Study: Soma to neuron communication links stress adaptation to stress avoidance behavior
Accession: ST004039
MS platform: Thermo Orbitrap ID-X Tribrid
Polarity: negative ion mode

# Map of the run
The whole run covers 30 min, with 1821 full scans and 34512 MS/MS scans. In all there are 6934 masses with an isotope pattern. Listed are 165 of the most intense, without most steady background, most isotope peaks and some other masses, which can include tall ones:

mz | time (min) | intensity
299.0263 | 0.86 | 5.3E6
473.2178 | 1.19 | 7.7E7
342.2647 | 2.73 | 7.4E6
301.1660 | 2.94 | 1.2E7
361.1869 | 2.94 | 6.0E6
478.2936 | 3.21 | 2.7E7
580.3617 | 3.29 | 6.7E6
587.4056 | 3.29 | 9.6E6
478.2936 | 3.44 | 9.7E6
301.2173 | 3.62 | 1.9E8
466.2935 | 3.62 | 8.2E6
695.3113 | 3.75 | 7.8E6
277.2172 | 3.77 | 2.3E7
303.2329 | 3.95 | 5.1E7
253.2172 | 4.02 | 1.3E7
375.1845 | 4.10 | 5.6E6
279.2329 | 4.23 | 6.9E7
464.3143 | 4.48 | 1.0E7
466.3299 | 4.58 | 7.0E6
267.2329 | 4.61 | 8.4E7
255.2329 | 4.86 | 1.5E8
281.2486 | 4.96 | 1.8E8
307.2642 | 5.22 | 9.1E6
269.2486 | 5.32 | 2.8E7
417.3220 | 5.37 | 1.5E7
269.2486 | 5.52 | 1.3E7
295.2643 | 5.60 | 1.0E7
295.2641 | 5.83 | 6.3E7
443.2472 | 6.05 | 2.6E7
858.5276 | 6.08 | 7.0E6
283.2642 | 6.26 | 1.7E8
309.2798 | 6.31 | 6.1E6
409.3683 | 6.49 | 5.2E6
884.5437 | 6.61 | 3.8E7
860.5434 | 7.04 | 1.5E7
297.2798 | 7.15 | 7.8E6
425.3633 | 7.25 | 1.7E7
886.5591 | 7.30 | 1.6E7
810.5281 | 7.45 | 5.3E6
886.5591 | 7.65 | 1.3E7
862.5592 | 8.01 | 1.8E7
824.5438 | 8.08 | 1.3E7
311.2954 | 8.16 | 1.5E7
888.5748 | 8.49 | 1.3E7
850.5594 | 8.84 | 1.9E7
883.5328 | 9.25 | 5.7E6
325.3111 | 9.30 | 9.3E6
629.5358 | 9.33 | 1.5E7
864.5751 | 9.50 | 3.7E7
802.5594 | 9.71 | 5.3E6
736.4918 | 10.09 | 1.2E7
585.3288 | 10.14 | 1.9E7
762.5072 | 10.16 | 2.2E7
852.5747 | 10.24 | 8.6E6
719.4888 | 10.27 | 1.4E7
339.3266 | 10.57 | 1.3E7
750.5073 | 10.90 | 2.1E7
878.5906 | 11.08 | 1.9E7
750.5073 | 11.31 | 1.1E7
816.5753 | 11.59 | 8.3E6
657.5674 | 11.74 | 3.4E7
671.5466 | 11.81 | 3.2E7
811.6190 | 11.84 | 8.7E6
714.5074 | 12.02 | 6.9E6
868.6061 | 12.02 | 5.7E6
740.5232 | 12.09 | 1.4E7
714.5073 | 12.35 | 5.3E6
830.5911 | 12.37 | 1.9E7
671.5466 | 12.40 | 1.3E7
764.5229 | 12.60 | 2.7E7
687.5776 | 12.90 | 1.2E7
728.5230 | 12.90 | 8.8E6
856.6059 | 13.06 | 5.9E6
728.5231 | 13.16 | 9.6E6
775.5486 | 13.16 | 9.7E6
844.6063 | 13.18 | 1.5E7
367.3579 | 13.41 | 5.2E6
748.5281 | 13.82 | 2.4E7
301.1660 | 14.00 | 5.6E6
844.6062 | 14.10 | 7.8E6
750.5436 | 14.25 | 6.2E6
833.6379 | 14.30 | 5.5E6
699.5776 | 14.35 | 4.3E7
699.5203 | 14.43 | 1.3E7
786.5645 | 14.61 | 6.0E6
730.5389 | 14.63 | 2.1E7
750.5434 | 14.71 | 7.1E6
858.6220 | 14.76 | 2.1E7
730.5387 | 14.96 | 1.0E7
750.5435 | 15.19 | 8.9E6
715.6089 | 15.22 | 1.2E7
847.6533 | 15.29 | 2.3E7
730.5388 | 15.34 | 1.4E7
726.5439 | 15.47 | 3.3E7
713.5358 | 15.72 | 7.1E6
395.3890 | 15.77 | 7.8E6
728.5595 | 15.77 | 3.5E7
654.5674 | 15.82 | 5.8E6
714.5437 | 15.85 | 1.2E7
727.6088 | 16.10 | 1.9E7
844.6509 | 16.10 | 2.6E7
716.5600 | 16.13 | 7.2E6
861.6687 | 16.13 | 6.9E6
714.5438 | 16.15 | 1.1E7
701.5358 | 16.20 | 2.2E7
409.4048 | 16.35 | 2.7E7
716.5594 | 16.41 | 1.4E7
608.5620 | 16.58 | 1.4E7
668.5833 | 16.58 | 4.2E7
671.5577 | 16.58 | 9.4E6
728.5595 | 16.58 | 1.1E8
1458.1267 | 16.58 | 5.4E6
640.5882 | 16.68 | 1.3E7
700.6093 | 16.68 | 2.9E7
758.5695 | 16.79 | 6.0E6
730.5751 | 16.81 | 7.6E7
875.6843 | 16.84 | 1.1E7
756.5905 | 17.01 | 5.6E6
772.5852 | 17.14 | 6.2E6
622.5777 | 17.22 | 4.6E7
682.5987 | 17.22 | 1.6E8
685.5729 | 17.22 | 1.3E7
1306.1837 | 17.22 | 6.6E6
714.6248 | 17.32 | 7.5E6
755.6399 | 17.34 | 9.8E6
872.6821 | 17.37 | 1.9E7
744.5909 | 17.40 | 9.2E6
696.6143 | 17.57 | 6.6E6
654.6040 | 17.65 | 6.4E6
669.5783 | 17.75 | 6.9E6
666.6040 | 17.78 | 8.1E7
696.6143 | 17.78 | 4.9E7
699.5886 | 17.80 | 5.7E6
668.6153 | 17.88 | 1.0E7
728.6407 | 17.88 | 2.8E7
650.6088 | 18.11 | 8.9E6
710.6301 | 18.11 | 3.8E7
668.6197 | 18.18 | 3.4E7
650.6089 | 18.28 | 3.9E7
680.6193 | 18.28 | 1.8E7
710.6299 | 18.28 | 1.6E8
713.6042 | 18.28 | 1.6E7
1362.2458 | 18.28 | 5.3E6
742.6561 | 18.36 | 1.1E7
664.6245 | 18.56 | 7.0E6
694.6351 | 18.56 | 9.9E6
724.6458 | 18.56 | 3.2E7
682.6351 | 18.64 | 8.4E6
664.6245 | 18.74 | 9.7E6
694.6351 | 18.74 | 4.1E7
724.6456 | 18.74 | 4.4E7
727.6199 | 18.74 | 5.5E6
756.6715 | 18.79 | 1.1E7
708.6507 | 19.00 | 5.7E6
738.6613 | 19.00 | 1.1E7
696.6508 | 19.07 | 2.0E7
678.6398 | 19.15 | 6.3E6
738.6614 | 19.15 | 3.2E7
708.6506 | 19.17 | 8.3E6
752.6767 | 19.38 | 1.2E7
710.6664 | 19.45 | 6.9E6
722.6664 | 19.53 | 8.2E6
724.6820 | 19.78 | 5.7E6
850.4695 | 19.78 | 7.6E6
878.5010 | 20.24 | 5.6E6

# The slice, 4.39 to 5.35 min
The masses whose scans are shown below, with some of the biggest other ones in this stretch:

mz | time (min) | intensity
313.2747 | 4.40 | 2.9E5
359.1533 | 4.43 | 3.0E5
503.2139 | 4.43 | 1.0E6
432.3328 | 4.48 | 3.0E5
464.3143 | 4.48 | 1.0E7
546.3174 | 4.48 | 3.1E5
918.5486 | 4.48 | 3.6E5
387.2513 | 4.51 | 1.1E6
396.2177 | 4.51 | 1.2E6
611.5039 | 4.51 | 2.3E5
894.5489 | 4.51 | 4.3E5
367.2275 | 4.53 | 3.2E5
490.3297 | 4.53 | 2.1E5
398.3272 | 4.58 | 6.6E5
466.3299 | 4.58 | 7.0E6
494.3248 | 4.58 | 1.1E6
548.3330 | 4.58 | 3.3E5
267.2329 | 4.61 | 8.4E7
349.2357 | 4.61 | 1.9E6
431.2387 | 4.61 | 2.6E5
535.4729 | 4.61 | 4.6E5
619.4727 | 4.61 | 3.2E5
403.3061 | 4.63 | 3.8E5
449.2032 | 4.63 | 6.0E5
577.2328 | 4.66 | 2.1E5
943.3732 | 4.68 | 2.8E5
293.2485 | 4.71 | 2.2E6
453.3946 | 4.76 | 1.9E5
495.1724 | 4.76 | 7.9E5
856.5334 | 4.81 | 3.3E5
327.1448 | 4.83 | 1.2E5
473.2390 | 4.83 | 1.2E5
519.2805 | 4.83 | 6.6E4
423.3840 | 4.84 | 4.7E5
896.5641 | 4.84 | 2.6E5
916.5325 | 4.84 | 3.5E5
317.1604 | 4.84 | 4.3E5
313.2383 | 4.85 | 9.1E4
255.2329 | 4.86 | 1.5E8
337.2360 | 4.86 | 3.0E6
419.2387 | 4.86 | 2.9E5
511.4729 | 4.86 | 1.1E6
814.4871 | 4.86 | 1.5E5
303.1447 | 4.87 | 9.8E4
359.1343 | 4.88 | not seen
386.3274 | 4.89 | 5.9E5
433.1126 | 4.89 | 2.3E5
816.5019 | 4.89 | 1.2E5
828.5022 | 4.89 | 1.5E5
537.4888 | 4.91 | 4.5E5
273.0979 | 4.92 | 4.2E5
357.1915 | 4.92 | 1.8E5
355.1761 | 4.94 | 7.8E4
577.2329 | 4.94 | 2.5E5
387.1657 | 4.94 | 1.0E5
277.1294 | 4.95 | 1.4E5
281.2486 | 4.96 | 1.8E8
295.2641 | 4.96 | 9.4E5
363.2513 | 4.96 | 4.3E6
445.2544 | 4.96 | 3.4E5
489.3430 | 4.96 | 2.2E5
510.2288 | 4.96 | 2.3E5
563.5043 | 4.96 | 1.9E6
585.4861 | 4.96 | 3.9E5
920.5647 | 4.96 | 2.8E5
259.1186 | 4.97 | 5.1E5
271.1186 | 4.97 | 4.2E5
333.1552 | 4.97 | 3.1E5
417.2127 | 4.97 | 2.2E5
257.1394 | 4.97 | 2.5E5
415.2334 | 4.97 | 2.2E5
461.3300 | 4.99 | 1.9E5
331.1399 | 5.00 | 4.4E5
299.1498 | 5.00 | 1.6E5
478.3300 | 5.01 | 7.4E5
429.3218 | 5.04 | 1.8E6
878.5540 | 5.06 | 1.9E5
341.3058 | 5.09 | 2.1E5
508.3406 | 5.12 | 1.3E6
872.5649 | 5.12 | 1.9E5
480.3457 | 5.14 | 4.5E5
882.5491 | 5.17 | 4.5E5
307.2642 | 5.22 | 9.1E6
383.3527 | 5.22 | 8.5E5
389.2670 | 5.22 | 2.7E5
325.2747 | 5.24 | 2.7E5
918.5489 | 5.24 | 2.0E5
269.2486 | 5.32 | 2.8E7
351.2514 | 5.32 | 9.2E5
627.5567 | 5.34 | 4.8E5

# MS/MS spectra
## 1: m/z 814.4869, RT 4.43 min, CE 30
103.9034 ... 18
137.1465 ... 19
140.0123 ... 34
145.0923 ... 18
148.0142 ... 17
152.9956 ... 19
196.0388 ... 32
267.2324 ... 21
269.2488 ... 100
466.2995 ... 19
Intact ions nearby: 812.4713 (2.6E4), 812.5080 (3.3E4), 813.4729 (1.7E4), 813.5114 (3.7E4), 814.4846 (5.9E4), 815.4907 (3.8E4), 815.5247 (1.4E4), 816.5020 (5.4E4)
A weak lead: PE 36:5;O2, C41H72NO10P, [M+HCOO]-.
Fragment ions:
  140.0123: C2H7NO4P-
  152.9956: C3H6O5P-
  196.0388: C5H11NO5P-
  267.2324: C17H31O2-
  269.2488: C17H33O2-

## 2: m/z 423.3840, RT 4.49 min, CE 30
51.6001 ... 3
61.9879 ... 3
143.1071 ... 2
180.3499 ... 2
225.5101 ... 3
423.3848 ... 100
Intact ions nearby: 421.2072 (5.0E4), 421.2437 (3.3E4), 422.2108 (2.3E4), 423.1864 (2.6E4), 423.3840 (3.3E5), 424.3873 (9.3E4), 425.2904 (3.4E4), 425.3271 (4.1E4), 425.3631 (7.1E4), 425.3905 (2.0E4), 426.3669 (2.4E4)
Ion formula probably C27H51O3-. A better scan would help confirm this.

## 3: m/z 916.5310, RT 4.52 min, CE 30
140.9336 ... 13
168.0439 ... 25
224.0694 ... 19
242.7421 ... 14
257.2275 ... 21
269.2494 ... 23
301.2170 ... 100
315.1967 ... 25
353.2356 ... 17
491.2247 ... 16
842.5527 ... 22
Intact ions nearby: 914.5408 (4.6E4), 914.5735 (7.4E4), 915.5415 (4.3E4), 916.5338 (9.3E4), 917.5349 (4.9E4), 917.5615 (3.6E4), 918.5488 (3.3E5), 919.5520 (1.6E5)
Ion formula C48H80NNaO12P-; adduct and structure open. This ion alone may not settle the call.
Fragment ions:
  257.2275: C19H29-
  269.2494: C17H33O2-
  301.2170: C20H29O2-
  315.1967: C20H27O3-
  353.2356: C23H31NO2-•

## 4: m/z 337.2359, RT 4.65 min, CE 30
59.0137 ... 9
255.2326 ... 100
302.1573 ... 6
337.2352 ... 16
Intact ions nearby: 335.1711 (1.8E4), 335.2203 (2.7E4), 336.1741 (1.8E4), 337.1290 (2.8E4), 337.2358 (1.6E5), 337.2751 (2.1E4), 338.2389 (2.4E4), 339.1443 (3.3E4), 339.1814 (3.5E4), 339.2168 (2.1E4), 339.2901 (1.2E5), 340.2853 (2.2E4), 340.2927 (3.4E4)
Ion formula probably C18H34NaO4-. This ion alone may not settle the call.
Fragment ions:
  59.0137: C2H3O2-
  255.2326: C16H31O2- loss of C2H3NaO2
  337.2352: C18H34NaO4- precursor

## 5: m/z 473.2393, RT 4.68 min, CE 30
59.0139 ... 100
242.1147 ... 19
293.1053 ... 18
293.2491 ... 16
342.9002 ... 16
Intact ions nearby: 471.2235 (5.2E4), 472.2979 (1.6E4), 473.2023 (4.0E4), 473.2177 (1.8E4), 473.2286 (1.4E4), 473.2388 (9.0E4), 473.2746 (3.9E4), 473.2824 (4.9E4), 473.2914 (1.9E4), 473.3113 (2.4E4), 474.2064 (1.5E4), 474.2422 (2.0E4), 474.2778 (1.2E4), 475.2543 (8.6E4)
Ion formula C23H37O10-; adduct and structure open. A better scan would help confirm this. The spectrum may be mixed.
Fragment ions:
  59.0139: C2H3O2-
  293.2491: C19H33O2-

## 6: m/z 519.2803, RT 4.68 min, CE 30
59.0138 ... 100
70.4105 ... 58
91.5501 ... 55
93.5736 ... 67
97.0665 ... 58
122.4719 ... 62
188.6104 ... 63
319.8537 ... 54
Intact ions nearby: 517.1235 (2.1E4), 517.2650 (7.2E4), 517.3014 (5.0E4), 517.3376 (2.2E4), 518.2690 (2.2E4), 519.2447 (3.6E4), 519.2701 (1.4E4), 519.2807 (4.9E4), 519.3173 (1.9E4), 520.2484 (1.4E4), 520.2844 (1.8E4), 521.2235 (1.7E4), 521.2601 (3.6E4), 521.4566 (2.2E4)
Ion formula probably C25H43O11-. This ion alone may not settle the call. Much of the strong signal is not assigned to this ion. The spectrum may be mixed.

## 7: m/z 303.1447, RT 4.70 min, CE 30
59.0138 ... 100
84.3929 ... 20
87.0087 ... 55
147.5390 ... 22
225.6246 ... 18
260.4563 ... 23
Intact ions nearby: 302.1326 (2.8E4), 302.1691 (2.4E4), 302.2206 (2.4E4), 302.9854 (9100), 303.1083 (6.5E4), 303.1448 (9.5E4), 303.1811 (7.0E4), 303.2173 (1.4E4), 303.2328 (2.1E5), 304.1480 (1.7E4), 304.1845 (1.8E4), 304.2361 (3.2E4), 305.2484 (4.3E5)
Ion formula C14H23O7-; adduct and structure open. A better scan would help confirm this. The spectrum may be mixed.
Fragment ions:
  59.0138: C2H3O2-
  87.0087: C3H3O3-

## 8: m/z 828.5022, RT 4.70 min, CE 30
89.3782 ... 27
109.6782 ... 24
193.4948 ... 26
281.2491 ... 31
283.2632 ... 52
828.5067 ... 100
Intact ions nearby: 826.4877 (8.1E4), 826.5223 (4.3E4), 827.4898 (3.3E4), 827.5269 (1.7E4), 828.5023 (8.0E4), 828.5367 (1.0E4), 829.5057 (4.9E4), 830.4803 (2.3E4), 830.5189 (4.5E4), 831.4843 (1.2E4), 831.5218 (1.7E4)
Ion formula probably C43H75NO12P-. A better scan would help confirm this.

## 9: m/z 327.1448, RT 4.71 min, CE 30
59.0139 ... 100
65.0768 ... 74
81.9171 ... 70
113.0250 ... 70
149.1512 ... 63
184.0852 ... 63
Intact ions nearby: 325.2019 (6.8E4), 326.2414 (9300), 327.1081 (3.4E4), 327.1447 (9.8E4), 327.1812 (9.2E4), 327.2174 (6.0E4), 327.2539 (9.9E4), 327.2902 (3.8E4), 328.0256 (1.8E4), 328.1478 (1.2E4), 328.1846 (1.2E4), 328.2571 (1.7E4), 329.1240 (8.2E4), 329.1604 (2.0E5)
Ion formula probably C16H23O7-. A better scan would help confirm this. The spectrum may be mixed.

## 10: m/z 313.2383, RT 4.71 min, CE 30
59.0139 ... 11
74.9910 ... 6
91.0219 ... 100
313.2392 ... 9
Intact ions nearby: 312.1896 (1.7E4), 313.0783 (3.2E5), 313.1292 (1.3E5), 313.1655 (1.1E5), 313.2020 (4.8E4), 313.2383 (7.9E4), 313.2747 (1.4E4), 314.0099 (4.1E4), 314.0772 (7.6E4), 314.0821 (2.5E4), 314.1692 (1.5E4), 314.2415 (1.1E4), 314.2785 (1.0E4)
Ion formula C18H33O4-; adduct and structure open. A better scan would help confirm this. Much of the strong signal is not assigned to this ion. The spectrum may be mixed.

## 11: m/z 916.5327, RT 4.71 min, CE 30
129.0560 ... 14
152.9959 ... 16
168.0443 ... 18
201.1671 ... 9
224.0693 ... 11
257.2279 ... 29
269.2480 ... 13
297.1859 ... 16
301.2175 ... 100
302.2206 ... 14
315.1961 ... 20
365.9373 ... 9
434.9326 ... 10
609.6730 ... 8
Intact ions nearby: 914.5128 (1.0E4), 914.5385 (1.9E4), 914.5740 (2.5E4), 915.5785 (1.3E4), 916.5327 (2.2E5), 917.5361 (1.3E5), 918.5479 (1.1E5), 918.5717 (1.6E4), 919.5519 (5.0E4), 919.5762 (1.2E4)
Ion formula probably C48H80NNaO12P-. This ion alone may not settle the call.
Fragment ions:
  129.0560: C6H9O3-
  257.2279: C19H29-
  269.2480: C17H33O2-
  297.1859: C20H25O2-
  301.2175: C20H29O2-
  315.1961: C20H27O3-

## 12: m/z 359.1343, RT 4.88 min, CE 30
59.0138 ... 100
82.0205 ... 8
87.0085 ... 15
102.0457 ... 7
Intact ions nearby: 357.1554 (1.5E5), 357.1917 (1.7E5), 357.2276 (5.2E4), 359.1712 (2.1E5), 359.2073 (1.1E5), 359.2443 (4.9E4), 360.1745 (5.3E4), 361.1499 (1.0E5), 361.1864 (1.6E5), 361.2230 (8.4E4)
Ion formula C16H23O9-; adduct and structure open.
Fragment ions:
  59.0138: C2H3O2-
  87.0085: C3H3O3-

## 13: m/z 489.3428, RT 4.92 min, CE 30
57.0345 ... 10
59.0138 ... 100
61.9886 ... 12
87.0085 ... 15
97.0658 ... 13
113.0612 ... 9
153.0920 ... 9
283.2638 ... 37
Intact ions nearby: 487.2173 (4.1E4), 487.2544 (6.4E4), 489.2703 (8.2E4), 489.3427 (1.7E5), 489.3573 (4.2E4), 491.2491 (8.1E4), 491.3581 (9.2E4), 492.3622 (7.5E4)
Ion formula probably C26H49O8-. This ion alone may not settle the call.
Fragment ions:
  57.0345: C3H5O-
  59.0138: C2H3O2-
  87.0085: C3H3O3-
  97.0658: C6H9O-
  113.0612: C6H9O2-
  153.0920: C9H13O2-
  283.2638: C18H35O2-

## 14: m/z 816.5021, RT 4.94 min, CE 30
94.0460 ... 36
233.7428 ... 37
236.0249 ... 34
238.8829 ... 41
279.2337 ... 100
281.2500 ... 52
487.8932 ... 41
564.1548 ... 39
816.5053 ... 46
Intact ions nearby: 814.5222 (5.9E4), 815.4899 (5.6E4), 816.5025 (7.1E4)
Ion formula probably C42H75NO12P-.

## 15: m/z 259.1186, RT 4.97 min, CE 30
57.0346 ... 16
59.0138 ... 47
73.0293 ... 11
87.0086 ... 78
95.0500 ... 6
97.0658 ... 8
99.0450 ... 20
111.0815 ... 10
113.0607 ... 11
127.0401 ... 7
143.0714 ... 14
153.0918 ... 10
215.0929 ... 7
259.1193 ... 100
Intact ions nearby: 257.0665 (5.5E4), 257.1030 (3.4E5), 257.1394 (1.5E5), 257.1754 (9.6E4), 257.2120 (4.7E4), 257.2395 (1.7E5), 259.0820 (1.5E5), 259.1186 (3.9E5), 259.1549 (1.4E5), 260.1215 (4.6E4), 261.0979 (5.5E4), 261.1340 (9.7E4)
Ion formula C12H19O6-; adduct and structure open.
Fragment ions:
  57.0346: C3H5O-
  59.0138: C2H3O2-
  73.0293: C3H5O2-
  87.0086: C3H3O3-
  95.0500: C6H7O-
  97.0658: C6H9O-
  99.0450: C5H7O2-
  111.0815: C7H11O-
  113.0607: C6H9O2-
  127.0401: C6H7O3-
  143.0714: C7H11O3-
  153.0918: C9H13O2-
  215.0929: C10H15O5- loss of C2H4O
  259.1193: C12H19O6- precursor

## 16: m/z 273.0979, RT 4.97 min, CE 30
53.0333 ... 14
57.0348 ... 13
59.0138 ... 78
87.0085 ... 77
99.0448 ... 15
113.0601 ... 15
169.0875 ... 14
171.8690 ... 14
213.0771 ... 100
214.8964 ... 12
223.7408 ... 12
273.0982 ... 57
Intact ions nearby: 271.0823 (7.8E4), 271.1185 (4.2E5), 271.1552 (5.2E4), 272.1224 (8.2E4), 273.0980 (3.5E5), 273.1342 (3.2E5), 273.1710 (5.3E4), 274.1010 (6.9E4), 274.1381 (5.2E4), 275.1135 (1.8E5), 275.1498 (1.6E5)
Ion formula C12H17O7-; adduct and structure open.
Fragment ions:
  57.0348: C3H5O-
  59.0138: C2H3O2-
  87.0085: C3H3O3-
  99.0448: C5H7O2-
  113.0601: C6H9O2-
  169.0875: C9H13O3-
  213.0771: C10H13O5- loss of C2H4O2
  273.0982: C12H17O7- precursor

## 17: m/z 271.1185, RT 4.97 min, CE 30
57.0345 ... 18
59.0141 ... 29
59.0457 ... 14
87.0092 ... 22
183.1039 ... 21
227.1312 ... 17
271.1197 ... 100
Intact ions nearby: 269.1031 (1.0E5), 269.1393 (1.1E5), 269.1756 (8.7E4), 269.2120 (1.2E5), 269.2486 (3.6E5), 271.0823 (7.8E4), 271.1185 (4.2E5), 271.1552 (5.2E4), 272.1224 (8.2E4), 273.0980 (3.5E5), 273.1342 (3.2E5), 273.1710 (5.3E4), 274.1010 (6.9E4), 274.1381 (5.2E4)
Ion formula C13H19O6-; adduct and structure open.
Fragment ions:
  57.0345: C3H5O-
  59.0141: C2H3O2-
  87.0092: C3H3O3-
  271.1197: C13H19O6- precursor

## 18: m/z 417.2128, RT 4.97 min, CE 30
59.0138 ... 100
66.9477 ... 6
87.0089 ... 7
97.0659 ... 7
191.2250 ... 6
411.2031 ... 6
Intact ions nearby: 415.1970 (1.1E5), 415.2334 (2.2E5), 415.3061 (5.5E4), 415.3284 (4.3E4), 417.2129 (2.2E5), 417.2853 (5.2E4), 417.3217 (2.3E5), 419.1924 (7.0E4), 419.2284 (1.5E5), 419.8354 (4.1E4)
Ion formula C20H33O9-; adduct and structure open.
Fragment ions:
  59.0138: C2H3O2-
  87.0089: C3H3O3-
  97.0659: C6H9O-

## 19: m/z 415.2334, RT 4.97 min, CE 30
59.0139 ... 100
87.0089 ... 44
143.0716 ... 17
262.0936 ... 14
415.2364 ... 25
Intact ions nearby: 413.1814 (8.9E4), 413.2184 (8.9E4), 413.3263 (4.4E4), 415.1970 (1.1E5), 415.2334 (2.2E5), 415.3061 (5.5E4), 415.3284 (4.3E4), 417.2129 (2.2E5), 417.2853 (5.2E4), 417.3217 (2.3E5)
Ion formula C21H35O8-; adduct and structure open.
Fragment ions:
  59.0139: C2H3O2-
  87.0089: C3H3O3-
  143.0716: C7H11O3-
  415.2364: C21H35O8- precursor

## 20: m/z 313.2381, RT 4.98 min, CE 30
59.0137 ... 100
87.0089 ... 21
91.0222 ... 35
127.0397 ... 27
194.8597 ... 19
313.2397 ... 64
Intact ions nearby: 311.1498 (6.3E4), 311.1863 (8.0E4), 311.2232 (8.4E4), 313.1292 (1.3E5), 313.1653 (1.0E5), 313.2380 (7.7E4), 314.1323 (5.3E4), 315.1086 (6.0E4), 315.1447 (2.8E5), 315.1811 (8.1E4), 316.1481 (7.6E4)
Ion formula C18H33O4-; adduct and structure open.
Fragment ions:
  59.0137: C2H3O2-
  87.0089: C3H3O3-
  127.0397: C6H7O3-
  313.2397: C18H33O4- precursor

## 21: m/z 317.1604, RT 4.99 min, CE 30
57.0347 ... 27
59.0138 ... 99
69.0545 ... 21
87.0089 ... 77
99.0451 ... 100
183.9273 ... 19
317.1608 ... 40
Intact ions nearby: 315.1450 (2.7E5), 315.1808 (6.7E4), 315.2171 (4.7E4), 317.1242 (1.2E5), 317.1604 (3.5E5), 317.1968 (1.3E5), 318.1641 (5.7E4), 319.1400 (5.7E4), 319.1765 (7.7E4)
Ion formula C15H25O7-; adduct and structure open.
Fragment ions:
  57.0347: C3H5O-
  59.0138: C2H3O2-
  87.0089: C3H3O3-
  99.0451: C5H7O2-
  317.1608: C15H25O7- precursor

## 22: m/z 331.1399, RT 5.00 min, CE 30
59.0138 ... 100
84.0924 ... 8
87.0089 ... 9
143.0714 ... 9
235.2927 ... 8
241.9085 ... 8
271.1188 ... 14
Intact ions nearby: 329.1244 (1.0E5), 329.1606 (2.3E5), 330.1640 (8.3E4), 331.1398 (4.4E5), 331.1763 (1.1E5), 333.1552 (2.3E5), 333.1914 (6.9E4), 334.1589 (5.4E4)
Ion formula C15H23O8-; adduct and structure open.
Fragment ions:
  59.0138: C2H3O2-
  87.0089: C3H3O3-
  143.0714: C7H11O3-
  271.1188: C13H19O6- loss of C2H4O2

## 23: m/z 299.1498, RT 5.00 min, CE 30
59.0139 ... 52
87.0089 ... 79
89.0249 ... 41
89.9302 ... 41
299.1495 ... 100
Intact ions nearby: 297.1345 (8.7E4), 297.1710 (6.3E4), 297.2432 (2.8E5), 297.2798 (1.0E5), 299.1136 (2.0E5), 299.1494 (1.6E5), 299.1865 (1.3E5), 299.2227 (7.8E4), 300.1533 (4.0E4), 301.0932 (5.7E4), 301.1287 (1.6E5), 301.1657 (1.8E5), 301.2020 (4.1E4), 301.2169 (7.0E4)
Ion formula C15H23O6-; adduct and structure open.
Fragment ions:
  59.0139: C2H3O2-
  87.0089: C3H3O3-
  89.0249: C3H5O3-
  299.1495: C15H23O6- precursor

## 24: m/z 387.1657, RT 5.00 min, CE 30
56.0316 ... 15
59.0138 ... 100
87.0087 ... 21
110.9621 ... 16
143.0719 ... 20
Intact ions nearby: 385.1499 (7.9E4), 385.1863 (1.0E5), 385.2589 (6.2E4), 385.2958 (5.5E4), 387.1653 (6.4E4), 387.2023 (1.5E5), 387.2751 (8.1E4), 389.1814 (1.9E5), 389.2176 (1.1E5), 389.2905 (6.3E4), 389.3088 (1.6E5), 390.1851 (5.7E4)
Ion formula C18H27O9-; adduct and structure open.
Fragment ions:
  59.0138: C2H3O2-
  87.0087: C3H3O3-
  143.0719: C7H11O3-

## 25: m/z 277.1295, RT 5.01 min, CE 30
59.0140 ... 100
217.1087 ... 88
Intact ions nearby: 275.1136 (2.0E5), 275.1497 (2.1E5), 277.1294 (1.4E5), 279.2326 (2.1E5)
Ion formula C12H21O7-; adduct and structure open.
Fragment ions:
  59.0140: C2H3O2-
  217.1087: C10H17O5- loss of C2H4O2

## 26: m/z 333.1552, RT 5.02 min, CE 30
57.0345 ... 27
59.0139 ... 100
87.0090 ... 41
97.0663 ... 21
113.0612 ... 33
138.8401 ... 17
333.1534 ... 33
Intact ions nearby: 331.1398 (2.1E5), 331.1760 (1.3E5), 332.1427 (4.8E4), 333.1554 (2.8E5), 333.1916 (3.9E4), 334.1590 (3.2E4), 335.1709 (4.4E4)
Ion formula C15H25O8-; adduct and structure open.
Fragment ions:
  57.0345: C3H5O-
  59.0139: C2H3O2-
  87.0090: C3H3O3-
  97.0663: C6H9O-
  113.0612: C6H9O2-
  333.1534: C15H25O8- precursor

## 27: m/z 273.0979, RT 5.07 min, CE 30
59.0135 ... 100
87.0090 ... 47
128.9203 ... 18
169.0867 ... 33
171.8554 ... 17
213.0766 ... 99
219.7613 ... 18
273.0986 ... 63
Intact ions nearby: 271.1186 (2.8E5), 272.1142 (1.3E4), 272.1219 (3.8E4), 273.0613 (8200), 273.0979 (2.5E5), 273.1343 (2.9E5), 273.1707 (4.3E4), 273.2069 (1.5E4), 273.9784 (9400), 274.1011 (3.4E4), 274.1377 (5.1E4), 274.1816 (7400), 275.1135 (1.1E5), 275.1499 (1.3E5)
Ion formula C12H17O7-; adduct and structure open.
Fragment ions:
  59.0135: C2H3O2-
  87.0090: C3H3O3-
  169.0867: C9H13O3-
  213.0766: C10H13O5- loss of C2H4O2
  273.0986: C12H17O7- precursor

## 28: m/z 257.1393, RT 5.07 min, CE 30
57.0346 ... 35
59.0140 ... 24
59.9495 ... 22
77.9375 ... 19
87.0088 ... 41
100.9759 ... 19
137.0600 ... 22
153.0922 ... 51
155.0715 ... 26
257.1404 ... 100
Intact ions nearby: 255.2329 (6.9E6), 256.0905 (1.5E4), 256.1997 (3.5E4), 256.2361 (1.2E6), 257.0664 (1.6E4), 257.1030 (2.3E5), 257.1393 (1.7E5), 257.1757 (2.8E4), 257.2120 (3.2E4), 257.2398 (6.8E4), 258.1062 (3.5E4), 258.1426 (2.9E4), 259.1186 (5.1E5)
Ion formula C13H21O5-; adduct and structure open.
Fragment ions:
  57.0346: C3H5O-
  59.0140: C2H3O2-
  87.0088: C3H3O3-
  137.0600: C8H9O2-
  153.0922: C9H13O2-
  155.0715: C8H11O3-
  257.1404: C13H21O5- precursor

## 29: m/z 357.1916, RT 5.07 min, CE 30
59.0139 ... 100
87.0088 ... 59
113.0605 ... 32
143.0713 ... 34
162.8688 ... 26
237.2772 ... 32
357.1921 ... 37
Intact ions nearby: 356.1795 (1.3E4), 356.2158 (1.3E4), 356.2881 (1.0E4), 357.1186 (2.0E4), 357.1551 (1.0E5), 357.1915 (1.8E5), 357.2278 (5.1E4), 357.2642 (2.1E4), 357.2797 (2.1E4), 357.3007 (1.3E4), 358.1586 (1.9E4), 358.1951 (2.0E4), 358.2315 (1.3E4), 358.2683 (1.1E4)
Ion formula C18H29O7-; adduct and structure open.
Fragment ions:
  59.0139: C2H3O2-
  87.0088: C3H3O3-
  113.0605: C6H9O2-
  143.0713: C7H11O3-
  357.1921: C18H29O7- precursor

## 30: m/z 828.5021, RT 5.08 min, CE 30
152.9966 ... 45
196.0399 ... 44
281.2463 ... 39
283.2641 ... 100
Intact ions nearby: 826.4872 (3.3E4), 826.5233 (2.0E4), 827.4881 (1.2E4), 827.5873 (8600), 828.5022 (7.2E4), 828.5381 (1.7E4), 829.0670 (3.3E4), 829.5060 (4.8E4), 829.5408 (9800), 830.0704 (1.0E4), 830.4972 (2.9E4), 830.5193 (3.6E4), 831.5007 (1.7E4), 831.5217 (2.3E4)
Ion formula C43H75NO12P-; adduct and structure open.
Fragment ions:
  152.9966: C3H6O5P-
  283.2641: C18H35O2-

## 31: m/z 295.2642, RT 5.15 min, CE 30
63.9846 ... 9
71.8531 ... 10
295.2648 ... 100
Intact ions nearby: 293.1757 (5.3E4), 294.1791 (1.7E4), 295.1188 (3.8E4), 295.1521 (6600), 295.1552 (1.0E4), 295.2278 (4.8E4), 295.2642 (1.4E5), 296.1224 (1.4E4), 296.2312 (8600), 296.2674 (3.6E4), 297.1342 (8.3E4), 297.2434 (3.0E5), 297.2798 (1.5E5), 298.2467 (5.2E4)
Ion formula probably C19H35O2-. A better scan would help confirm this.

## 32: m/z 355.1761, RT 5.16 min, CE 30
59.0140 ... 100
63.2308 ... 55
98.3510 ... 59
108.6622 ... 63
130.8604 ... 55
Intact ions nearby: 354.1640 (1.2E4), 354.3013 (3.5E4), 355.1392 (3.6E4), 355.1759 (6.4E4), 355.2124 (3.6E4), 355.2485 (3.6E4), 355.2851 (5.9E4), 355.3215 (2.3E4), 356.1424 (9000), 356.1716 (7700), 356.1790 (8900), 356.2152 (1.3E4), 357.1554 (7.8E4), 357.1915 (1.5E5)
Ion formula probably C18H27O7-. A better scan would help confirm this. The spectrum may be mixed.

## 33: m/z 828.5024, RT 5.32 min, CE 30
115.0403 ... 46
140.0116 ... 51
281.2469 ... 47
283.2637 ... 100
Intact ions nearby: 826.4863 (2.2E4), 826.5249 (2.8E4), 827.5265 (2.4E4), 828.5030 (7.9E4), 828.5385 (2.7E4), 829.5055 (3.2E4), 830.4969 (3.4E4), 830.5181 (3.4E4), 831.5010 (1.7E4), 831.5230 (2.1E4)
Ion formula probably C43H75NO12P-.
Fragment ions:
  115.0403: C5H7O3-
  140.0116: C2H7NO4P-
  283.2637: C18H35O2-

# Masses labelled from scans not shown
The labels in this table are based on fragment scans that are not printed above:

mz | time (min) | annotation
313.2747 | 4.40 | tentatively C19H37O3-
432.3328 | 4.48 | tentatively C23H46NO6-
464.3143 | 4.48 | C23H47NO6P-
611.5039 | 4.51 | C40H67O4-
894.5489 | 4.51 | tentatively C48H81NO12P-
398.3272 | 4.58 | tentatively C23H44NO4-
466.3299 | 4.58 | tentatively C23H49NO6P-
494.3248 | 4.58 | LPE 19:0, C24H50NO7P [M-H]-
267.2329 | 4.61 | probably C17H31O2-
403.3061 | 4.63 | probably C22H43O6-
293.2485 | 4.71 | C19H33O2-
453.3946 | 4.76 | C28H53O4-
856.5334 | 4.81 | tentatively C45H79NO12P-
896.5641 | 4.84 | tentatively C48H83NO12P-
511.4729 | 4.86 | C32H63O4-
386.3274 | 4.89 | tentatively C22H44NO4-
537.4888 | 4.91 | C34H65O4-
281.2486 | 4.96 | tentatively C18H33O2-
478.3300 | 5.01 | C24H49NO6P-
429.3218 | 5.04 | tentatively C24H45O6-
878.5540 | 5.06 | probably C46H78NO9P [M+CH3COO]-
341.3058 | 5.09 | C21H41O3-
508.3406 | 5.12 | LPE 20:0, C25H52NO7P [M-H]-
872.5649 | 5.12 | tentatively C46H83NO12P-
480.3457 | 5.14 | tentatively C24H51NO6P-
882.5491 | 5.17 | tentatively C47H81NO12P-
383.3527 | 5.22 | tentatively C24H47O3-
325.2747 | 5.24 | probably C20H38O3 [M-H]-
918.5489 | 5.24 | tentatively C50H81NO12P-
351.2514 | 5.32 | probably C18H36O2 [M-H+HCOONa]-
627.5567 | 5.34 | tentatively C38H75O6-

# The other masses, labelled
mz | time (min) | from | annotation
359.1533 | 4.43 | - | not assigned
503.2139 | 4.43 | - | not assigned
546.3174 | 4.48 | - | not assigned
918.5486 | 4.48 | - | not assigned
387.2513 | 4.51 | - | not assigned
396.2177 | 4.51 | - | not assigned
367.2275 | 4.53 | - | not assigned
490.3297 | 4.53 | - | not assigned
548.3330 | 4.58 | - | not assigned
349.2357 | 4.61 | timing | probably [M-H+CH3COONa]- of the molecule that gives 267.2329 (C17H32O2)
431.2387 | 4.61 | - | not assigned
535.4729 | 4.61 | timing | probably [2M-H]- of the molecule that gives 267.2329 (C17H32O2)
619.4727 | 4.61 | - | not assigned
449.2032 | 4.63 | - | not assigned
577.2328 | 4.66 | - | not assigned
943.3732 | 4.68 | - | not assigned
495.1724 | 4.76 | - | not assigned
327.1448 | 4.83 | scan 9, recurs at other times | tentatively C16H23O7- (the spectrum may be mixed) (perhaps background, or a peak's tail)
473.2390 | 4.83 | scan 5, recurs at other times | probably C23H37O10- (the spectrum may be mixed) (perhaps background, or a peak's tail)
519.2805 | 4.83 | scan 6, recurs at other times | tentatively C25H43O11- (the spectrum may be mixed) (perhaps background, or a peak's tail)
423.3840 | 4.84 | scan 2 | tentatively C27H51O3-
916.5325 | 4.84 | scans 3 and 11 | probably C48H80NNaO12P-
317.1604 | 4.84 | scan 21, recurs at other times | C15H25O7- (perhaps background, or a peak's tail)
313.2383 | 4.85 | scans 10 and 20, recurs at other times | probably C18H33O4- (the spectrum may be mixed) (perhaps background, or a peak's tail)
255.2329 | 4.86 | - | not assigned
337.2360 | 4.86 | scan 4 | tentatively C18H34NaO4-
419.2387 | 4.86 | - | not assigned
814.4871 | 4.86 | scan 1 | tentatively PE 36:5;O2, C41H72NO10P [M+HCOO]-
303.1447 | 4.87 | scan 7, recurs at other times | probably C14H23O7- (the spectrum may be mixed) (perhaps background, or a peak's tail)
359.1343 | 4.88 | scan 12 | C16H23O9- (not in the survey scan, so doubtful)
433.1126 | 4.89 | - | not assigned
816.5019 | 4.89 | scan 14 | tentatively C42H75NO12P-
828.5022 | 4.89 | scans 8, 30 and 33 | tentatively C43H75NO12P-
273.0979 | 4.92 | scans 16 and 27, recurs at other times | C12H17O7- (perhaps background, or a peak's tail)
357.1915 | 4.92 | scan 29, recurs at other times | C18H29O7- (perhaps background, or a peak's tail)
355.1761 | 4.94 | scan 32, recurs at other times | tentatively C18H27O7- (the spectrum may be mixed) (perhaps background, or a peak's tail)
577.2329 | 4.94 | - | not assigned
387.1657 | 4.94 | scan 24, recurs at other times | C18H27O9- (perhaps background, or a peak's tail)
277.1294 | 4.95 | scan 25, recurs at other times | C12H21O7- (perhaps background, or a peak's tail)
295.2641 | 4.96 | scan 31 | tentatively C19H35O2-
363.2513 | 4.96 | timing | probably [M-H+CH3COONa]- of the molecule that gives 281.2486 (tentatively C18H34O2)
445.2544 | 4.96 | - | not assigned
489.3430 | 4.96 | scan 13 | tentatively C26H49O8-
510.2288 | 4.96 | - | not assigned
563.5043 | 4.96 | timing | probably [2M-H]- of the molecule that gives 281.2486 (tentatively C18H34O2)
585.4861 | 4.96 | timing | probably [2M+Na-2H]- of the molecule that gives 281.2486 (tentatively C18H34O2)
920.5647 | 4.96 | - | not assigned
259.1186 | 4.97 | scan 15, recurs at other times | C12H19O6- (perhaps background, or a peak's tail)
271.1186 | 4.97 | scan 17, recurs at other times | C13H19O6- (perhaps background, or a peak's tail)
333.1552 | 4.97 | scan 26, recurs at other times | C15H25O8- (perhaps background, or a peak's tail)
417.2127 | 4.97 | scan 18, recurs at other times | C20H33O9- (perhaps background, or a peak's tail)
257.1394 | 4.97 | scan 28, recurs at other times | C13H21O5- (perhaps background, or a peak's tail)
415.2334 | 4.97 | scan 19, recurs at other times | C21H35O8- (perhaps background, or a peak's tail)
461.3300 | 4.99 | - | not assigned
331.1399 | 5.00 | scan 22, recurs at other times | C15H23O8- (perhaps background, or a peak's tail)
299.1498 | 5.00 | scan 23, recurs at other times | C15H23O6- (perhaps background, or a peak's tail)
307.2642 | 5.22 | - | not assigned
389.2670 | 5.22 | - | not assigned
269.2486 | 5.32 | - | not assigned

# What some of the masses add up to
- At 4.61 min, 3 masses probably come from one molecule, C17H32O2: 267.2329 [M-H]-, 349.2357 [M-H+CH3COONa]- and 535.4729 [2M-H]-.
- At 4.96 min, 4 masses probably come from one molecule, C18H34O2: 281.2486 [M-H]-, 363.2513 [M-H+CH3COONa]-, 563.5043 [2M-H]- and 585.4861 [2M+Na-2H]-.